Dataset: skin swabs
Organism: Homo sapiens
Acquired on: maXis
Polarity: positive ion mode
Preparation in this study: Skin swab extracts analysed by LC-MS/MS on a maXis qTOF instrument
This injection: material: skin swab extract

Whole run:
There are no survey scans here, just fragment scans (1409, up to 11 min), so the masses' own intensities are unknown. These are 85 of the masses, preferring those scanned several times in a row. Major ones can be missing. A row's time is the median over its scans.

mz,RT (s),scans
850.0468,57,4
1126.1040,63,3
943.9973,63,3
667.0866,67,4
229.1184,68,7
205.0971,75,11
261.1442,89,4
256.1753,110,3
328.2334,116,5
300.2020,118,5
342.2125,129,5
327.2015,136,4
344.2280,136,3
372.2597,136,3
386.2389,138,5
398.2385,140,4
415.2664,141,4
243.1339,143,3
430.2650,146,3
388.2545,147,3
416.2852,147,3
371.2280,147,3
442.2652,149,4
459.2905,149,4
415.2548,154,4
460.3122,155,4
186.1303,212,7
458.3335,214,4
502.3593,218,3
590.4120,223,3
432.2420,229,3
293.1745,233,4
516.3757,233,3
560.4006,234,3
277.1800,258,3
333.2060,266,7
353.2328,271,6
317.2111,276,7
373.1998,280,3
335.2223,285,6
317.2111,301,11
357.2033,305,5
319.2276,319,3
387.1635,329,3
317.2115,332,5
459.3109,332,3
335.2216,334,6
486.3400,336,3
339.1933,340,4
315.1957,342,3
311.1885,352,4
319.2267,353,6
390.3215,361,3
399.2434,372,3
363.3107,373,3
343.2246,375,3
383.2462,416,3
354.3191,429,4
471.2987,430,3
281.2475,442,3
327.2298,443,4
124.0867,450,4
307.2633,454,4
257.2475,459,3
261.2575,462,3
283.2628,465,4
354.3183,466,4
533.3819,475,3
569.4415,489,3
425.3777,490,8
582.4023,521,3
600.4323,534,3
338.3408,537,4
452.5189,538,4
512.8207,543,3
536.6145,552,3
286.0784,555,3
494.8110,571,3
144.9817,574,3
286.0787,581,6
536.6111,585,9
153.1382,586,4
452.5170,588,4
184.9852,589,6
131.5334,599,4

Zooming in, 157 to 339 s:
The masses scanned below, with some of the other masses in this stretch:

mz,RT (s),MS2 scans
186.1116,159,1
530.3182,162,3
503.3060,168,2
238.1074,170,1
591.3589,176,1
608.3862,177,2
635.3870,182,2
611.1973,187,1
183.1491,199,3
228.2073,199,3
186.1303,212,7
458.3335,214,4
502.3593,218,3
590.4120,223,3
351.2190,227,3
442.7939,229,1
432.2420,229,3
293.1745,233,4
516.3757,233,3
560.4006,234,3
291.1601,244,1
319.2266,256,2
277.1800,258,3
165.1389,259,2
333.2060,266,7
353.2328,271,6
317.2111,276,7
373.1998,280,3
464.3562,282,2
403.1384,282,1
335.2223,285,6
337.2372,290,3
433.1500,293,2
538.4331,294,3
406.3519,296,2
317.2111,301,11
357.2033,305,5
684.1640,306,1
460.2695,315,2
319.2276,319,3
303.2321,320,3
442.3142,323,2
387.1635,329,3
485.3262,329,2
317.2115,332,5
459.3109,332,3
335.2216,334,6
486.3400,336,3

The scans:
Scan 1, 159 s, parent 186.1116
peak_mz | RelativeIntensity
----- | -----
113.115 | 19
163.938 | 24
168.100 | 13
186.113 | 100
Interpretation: Tentative composition C9H16NO3+. A better scan would help confirm this.

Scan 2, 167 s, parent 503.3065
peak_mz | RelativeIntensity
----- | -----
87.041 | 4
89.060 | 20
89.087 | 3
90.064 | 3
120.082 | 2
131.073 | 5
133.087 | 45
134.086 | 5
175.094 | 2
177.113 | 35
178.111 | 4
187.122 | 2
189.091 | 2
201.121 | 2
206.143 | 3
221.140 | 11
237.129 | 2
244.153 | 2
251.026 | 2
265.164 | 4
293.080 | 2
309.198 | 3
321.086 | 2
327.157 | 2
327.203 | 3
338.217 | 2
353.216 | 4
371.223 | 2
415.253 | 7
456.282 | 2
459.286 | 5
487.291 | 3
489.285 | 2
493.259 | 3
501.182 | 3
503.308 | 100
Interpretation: Level 3: C22H46O12 | [M+H]+ | undecaethylene glycol or isomer | OCCOCCOCCOCCOCCOCCOCCOCCOCCOCCOCCO.
Assigned peaks: 89.060 C4H9O2+; 133.087 C6H13O3+; 177.113 C8H17O4+; 221.140 C10H21O5+; 265.164 C12H25O6+; 327.203 C14H31O8+; 503.308 C22H47O12+ (precursor)

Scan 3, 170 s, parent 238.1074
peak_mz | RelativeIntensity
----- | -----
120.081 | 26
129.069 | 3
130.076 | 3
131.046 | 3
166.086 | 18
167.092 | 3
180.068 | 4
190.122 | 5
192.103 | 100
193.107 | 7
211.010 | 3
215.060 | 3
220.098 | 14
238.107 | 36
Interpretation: Composition C12H16NO4+; not identified further. Estimated probability 1.00. Likely class: Carboxylic acids and derivatives.
Assigned peaks: 120.081 C8H10N+; 166.086 C9H12NO2+; 192.103 C11H14NO2+; 220.098 C12H14NO3+; 238.107 C12H16NO4+ (precursor)

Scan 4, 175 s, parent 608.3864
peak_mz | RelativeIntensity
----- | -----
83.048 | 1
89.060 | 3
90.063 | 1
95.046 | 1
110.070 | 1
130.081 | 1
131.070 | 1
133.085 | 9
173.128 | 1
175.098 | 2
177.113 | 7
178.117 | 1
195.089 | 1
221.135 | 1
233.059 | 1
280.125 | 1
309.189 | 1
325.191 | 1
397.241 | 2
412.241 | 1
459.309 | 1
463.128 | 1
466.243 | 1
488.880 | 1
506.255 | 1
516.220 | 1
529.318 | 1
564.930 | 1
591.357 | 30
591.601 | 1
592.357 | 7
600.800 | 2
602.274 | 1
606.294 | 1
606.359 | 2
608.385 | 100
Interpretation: Composition C26H58NO14+; not identified further. Estimated probability 0.97.
Assigned peaks: 89.060 C4H9O2+; 133.085 C6H13O3+; 177.113 C8H17O4+; 591.357 C26H55O14+; 592.357 C25H54NO14+; 608.385 C26H58NO14+ (precursor)

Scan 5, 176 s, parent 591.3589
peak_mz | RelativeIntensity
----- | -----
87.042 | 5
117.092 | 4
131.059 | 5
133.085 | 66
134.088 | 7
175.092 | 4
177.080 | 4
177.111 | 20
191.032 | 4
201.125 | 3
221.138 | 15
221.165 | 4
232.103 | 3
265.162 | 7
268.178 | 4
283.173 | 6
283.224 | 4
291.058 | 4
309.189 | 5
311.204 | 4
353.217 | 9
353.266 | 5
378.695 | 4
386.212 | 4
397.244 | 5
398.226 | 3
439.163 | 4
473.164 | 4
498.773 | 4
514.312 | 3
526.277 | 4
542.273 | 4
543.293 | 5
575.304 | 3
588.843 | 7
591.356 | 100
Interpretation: Likely HO-PEG13-OH, OCCOCCOCCOCCOCCOCCOCCOCCOCCOCCOCCOCCOCCO (C26H54O14, [M+H]+). Estimated probability 0.83.
Possible structures for C26H54O14 [M+H]+ (probability): 0.83 HO-PEG13-OH, OCCOCCOCCOCCOCCOCCOCCOCCOCCOCCOCCOCCOCCO; 0.17 none of these
Assigned peaks: 87.042 C4H7O2+; 117.092 C6H13O2+; 133.085 C6H13O3+; 177.111 C8H17O4+; 191.032 C10H7O4+; 201.125 C14H17O+; 221.138 C10H21O5+; 265.162 C12H25O6+; 283.173 C12H27O7+; 283.224 C17H31O3+; 291.058 C7H15O12+; 309.189 C14H29O7+; 311.204 C14H31O7+; 353.217 C16H33O8+; 397.244 C18H37O9+; 591.356 C26H55O14+ (precursor)

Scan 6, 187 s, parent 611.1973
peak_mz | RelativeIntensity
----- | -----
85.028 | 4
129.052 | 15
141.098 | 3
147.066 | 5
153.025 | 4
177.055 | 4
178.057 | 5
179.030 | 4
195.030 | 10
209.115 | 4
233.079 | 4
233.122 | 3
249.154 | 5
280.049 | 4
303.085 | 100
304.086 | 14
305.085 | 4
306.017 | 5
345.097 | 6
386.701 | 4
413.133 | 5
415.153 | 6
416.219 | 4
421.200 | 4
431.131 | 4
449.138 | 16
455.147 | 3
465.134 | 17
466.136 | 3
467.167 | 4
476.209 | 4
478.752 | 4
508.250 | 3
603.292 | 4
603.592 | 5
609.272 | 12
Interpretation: Composition C28H35O15+; not identified further. Estimated probability 0.99. Likely class: Flavonoids.
Possible structures for C28H34O15 [M+H]+ (probability): 0.10 Hesperidin, COc1ccc(C2CC(=O)c3c(O)cc(OC4OC(COC5OC(C)C(O)C(O)C5O)C(O)C(O)C4O)cc3O2)cc1O; 0.05 COc1cc(O)cc(C2CC(=O)c3c(O)cc(OC4OC(CO)C(O)C(O)C4OC4OC(C)C(O)C(O)C4O)cc3O2)c1; 0.04 COc1ccc(C2CC(=O)c3c(O)cc(OC4OC(C)C(O)C(O)C4OC4OC(CO)C(O)C(O)C4O)cc3O2)cc1O; 0.03 Neohesperidin, COc1ccc(C2CC(=O)c3c(O)cc(OC4OC(CO)C(O)C(O)C4OC4OC(C)C(O)C(O)C4O)cc3O2)cc1O; 0.78 none of these
Assigned peaks: 147.066 C6H11O4+; 195.030 C9H7O5+; 233.079 C13H13O4+; 303.085 C16H15O6+; 345.097 C18H17O7+; 413.133 C15H25O13+; 415.153 C26H23O5+; 431.131 C22H23O9+; 465.134 C22H25O11+; 467.167 C26H27O8+

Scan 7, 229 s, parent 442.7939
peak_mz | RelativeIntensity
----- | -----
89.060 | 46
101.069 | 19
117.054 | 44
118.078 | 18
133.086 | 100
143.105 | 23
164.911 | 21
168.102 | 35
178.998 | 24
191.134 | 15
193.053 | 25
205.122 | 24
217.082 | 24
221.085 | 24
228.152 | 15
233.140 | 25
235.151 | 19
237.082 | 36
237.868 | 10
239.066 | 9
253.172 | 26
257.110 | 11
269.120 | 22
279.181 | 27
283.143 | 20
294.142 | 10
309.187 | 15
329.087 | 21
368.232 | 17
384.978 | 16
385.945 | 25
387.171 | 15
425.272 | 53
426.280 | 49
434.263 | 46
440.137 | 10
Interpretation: Fragments with one fitting formula: 117.054 C5H9O3+, 101.069 C4H9N2O+, 89.060 C4H9O2+. Commonly read as 89.060 (polyethylene glycol unit), though other structures fit.

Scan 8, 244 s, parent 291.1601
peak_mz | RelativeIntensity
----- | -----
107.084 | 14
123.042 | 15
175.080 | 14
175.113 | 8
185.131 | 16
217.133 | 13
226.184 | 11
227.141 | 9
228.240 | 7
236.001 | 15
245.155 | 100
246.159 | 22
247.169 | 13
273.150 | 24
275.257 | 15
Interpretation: Tentative composition C17H23O4+. Estimated probability 0.72.
Assigned peaks: 107.084 C8H11+; 123.042 C7H7O2+; 175.113 C12H15O+; 185.131 C14H17+; 227.141 C16H19O+; 245.155 C16H21O2+; 247.169 C16H23O2+; 273.150 C17H21O3+

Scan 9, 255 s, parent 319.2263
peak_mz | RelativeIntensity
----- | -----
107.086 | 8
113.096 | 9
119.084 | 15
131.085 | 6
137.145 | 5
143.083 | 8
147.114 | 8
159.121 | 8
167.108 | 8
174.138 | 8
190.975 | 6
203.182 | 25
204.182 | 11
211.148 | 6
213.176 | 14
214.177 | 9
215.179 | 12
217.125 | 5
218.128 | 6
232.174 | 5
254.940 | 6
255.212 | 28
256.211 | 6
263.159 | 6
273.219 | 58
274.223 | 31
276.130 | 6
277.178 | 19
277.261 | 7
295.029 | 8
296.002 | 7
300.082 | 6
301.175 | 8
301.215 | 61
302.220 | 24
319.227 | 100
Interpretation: Composition C20H31O3+; not identified further. Estimated probability 0.99.
Assigned peaks: 107.086 C8H11+; 113.096 C7H13O+; 119.084 C9H11+; 131.085 C10H11+; 167.108 C10H15O2+; 215.179 C16H23+; 255.212 C19H27+; 273.219 C19H29O+; 277.178 C17H25O3+; 301.215 C20H29O2+; 319.227 C20H31O3+ (precursor)

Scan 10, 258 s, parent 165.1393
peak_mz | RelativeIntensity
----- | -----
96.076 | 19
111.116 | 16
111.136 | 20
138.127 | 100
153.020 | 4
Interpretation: Ion C10H17N2+, likely [M+H]+ of C10H16N2; structure open. Estimated probability 0.91.
Possible structures for C10H16N2 [M+H]+ (probability): 0.14 2,5-diisocyano-2,4-dimethylhexane, [C-]#[N+]C(C)C(C)CC(C)(C)[N+]#[C-]; 0.04 2,5-diisocyano-2,5-dimethylhexane, [C-]#[N+]C(C)(C)CCC(C)(C)[N+]#[C-]; 0.03 1-isocyano-4-(isocyanomethyl)heptane, [C-]#[N+]CCCC(CCC)C[N+]#[C-]; 0.79 none of these
Assigned peaks: 111.116 C8H15+; 138.127 C9H16N+

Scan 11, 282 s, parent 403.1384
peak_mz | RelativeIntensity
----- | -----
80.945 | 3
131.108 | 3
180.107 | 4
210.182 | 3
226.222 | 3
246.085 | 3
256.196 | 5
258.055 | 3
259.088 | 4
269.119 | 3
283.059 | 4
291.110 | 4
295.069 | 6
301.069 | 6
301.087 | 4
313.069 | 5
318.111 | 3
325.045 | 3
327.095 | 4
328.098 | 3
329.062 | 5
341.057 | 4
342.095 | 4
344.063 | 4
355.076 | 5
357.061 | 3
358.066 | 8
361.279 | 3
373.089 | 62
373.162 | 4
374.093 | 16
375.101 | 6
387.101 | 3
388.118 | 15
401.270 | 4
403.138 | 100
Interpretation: Ion C21H23O8+, likely [M+H]+ of C21H22O8; structure open. Estimated probability 0.96. Likely class: Flavonoids.
Possible structures for C21H22O8 [M+H]+ (probability): 0.07 Nobiletin, COc1ccc(-c2cc(=O)c3c(OC)c(OC)c(OC)c(OC)c3o2)cc1OC; 0.06 Hexamethylquercetagetin, COc1ccc(-c2oc3cc(OC)c(OC)c(OC)c3c(=O)c2OC)cc1OC; 0.04 COc1ccc(OC)c(-c2cc(=O)c3c(OC)c(OC)c(OC)c(OC)c3o2)c1; 0.83 none of these
Assigned peaks: 131.108 C7H15O2+; 269.119 C17H17O3+; 283.059 C16H11O5+; 301.069 C16H13O6+; 301.087 C20H13O3+; 313.069 C17H13O6+; 329.062 C17H13O7+; 373.089 C19H17O8+; 403.138 C21H23O8+ (precursor)

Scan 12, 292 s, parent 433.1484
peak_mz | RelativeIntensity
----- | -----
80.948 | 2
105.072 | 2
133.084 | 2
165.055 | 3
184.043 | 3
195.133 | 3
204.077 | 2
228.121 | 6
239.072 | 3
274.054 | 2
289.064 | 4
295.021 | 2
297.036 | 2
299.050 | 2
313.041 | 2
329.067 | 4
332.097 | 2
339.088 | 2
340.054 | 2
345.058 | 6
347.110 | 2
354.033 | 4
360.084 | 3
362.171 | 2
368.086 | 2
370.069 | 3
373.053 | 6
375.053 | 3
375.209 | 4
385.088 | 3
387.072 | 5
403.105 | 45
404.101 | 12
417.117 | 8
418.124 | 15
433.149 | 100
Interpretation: Ion C22H25O9+, likely [M+H]+ of C22H24O9; structure open. Estimated probability 0.91.
Assigned peaks: 133.084 C6H13O3+; 165.055 C9H9O3+; 239.072 C15H11O3+; 329.067 C17H13O7+; 339.088 C19H15O6+; 345.058 C17H13O8+; 347.110 C18H19O7+; 385.088 C20H17O8+; 403.105 C20H19O9+; 417.117 C21H21O9+; 433.149 C22H25O9+ (precursor)

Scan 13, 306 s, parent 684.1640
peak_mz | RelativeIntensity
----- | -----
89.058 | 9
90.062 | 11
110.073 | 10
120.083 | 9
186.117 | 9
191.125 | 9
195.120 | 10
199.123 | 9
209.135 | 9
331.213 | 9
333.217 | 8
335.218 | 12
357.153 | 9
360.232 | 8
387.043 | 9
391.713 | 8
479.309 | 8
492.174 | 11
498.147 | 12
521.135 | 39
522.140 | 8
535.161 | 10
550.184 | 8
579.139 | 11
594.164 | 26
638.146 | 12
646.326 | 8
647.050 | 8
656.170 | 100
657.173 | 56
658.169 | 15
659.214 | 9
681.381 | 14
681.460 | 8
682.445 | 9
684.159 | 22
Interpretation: Mass differences fit CO to 656.170. Fragments with one fitting formula: 89.058 C4H9O2+.

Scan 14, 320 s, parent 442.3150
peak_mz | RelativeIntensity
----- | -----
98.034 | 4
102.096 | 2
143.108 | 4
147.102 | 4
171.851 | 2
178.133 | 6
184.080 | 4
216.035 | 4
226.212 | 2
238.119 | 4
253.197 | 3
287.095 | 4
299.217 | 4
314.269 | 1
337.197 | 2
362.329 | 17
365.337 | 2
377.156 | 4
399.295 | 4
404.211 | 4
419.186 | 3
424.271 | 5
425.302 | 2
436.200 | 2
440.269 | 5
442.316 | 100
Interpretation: Ion C22H45NNaO6+, likely [M+Na]+ of C22H45NO6; structure open. This ion alone may not settle the call. Estimated probability 0.90.
Assigned peaks: 143.108 C8H15O2+; 147.102 C7H15O3+; 184.080 C5H14NO6+; 299.217 C15H32NaO4+; 314.269 C18H36NO3+; 362.329 C20H44NO4+; 442.316 C22H45NNaO6+ (precursor)

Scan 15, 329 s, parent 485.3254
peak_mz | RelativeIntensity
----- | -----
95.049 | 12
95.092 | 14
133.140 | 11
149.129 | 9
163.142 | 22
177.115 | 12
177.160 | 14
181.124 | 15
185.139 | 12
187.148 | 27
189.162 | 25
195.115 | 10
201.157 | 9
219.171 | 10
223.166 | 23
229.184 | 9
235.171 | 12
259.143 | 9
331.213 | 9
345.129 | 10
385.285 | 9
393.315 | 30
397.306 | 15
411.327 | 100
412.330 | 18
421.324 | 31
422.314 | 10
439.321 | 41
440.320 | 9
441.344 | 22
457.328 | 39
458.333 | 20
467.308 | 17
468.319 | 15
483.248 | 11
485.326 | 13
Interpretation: Composition C30H45O5+; not identified further. Estimated probability 0.96.
Assigned peaks: 95.049 C6H7O+; 181.124 C11H17O2+; 187.148 C14H19+; 189.162 C14H21+; 195.115 C15H15+; 223.166 C14H23O2+; 235.171 C15H23O2+; 385.285 C29H37+; 393.315 C28H41O+; 397.306 C27H41O2+; 411.327 C28H43O2+; 439.321 C29H43O3+; 457.328 C29H45O4+; 485.326 C30H45O5+ (precursor)

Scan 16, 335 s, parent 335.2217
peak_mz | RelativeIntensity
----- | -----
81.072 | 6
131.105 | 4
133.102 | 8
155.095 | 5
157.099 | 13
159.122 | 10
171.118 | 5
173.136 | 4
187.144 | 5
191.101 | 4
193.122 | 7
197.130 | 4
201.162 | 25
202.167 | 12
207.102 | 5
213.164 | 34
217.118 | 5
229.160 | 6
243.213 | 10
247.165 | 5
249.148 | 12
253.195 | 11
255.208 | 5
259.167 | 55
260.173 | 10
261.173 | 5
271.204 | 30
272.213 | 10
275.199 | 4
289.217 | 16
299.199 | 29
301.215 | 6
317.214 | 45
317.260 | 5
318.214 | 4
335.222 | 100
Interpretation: Composition C20H31O4+; not identified further. Estimated probability 0.99.
Assigned peaks: 131.105 C7H15O2+; 133.102 C10H13+; 171.118 C13H15+; 193.122 C12H17O2+; 201.162 C15H21+; 207.102 C12H15O3+; 213.164 C16H21+; 229.160 C16H21O+; 243.213 C18H27+; 249.148 C15H21O3+; 253.195 C19H25+; 255.208 C19H27+; 259.167 C17H23O2+; 271.204 C19H27O+; 275.199 C18H27O2+; 289.217 C19H29O2+; 299.199 C20H27O2+; 317.214 C20H29O3+; 335.222 C20H31O4+ (precursor)

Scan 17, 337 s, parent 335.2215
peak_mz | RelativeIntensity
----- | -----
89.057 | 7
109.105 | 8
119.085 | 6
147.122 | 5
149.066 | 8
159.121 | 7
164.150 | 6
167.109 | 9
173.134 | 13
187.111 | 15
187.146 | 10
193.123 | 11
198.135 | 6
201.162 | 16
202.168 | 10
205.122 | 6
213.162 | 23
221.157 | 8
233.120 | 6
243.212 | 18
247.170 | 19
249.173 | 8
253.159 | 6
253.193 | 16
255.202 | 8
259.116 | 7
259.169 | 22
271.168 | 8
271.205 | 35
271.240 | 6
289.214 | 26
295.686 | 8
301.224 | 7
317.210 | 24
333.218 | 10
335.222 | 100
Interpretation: Composition C20H31O4+; not identified further. Estimated probability 0.99.
Assigned peaks: 119.085 C9H11+; 173.134 C13H17+; 187.111 C13H15O+; 187.146 C14H19+; 193.123 C12H17O2+; 201.162 C15H21+; 205.122 C13H17O2+; 213.162 C16H21+; 233.120 C14H17O3+; 243.212 C18H27+; 247.170 C16H23O2+; 253.159 C18H21O+; 253.193 C19H25+; 259.169 C17H23O2+; 271.168 C18H23O2+; 271.205 C19H27O+; 289.214 C19H29O2+; 317.210 C20H29O3+

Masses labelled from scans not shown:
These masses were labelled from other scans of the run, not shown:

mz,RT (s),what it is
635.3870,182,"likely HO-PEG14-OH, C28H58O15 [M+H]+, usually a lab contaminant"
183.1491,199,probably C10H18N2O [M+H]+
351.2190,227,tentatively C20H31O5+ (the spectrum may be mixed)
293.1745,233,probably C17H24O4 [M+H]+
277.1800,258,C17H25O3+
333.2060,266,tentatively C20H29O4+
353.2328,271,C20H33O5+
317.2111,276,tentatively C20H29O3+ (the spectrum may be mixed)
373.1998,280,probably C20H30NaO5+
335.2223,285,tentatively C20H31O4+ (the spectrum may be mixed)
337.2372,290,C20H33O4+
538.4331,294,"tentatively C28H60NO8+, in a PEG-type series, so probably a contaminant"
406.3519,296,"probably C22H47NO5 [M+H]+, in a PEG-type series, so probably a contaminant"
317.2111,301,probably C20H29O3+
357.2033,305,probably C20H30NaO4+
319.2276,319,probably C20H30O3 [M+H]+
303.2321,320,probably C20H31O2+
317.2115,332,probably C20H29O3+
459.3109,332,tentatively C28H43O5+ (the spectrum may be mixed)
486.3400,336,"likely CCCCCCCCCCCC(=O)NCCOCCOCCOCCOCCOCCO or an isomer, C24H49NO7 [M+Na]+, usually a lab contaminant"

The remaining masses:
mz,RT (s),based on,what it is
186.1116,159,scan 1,tentatively C9H16NO3+
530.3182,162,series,"likely a PEG-type polymer or detergent, one of a series with steps of C2H4O"
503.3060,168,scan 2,"tentatively undecaethylene glycol or an isomer, C22H46O12 [M+H]+, usually a lab contaminant"
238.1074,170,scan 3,C12H16NO4+
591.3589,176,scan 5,"likely HO-PEG13-OH, C26H54O14 [M+H]+, usually a lab contaminant"
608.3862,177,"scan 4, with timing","probably [M+NH4]+ of the molecule that gives 591.3589 (likely HO-PEG13-OH), usually a lab contaminant"
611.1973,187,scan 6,C28H35O15+
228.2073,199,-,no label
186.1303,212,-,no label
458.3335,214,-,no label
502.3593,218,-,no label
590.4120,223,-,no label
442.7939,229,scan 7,no label
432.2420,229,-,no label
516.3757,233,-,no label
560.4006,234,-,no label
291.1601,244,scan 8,tentatively C17H23O4+
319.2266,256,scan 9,C20H31O3+
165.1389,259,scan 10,probably C10H16N2 [M+H]+
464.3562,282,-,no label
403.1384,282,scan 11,probably C21H22O8 [M+H]+
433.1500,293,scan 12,probably C22H24O9 [M+H]+
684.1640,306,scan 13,no label
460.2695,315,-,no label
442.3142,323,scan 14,probably C22H45NO6 [M+Na]+
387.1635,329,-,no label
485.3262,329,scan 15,C30H45O5+
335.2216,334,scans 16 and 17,C20H31O4+

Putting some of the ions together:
- At 176 s, 2 masses probably come from one molecule, likely HO-PEG13-OH (C26H54O14), usually a lab contaminant: 591.3589 [M+H]+ and 608.3862 [M+NH4]+.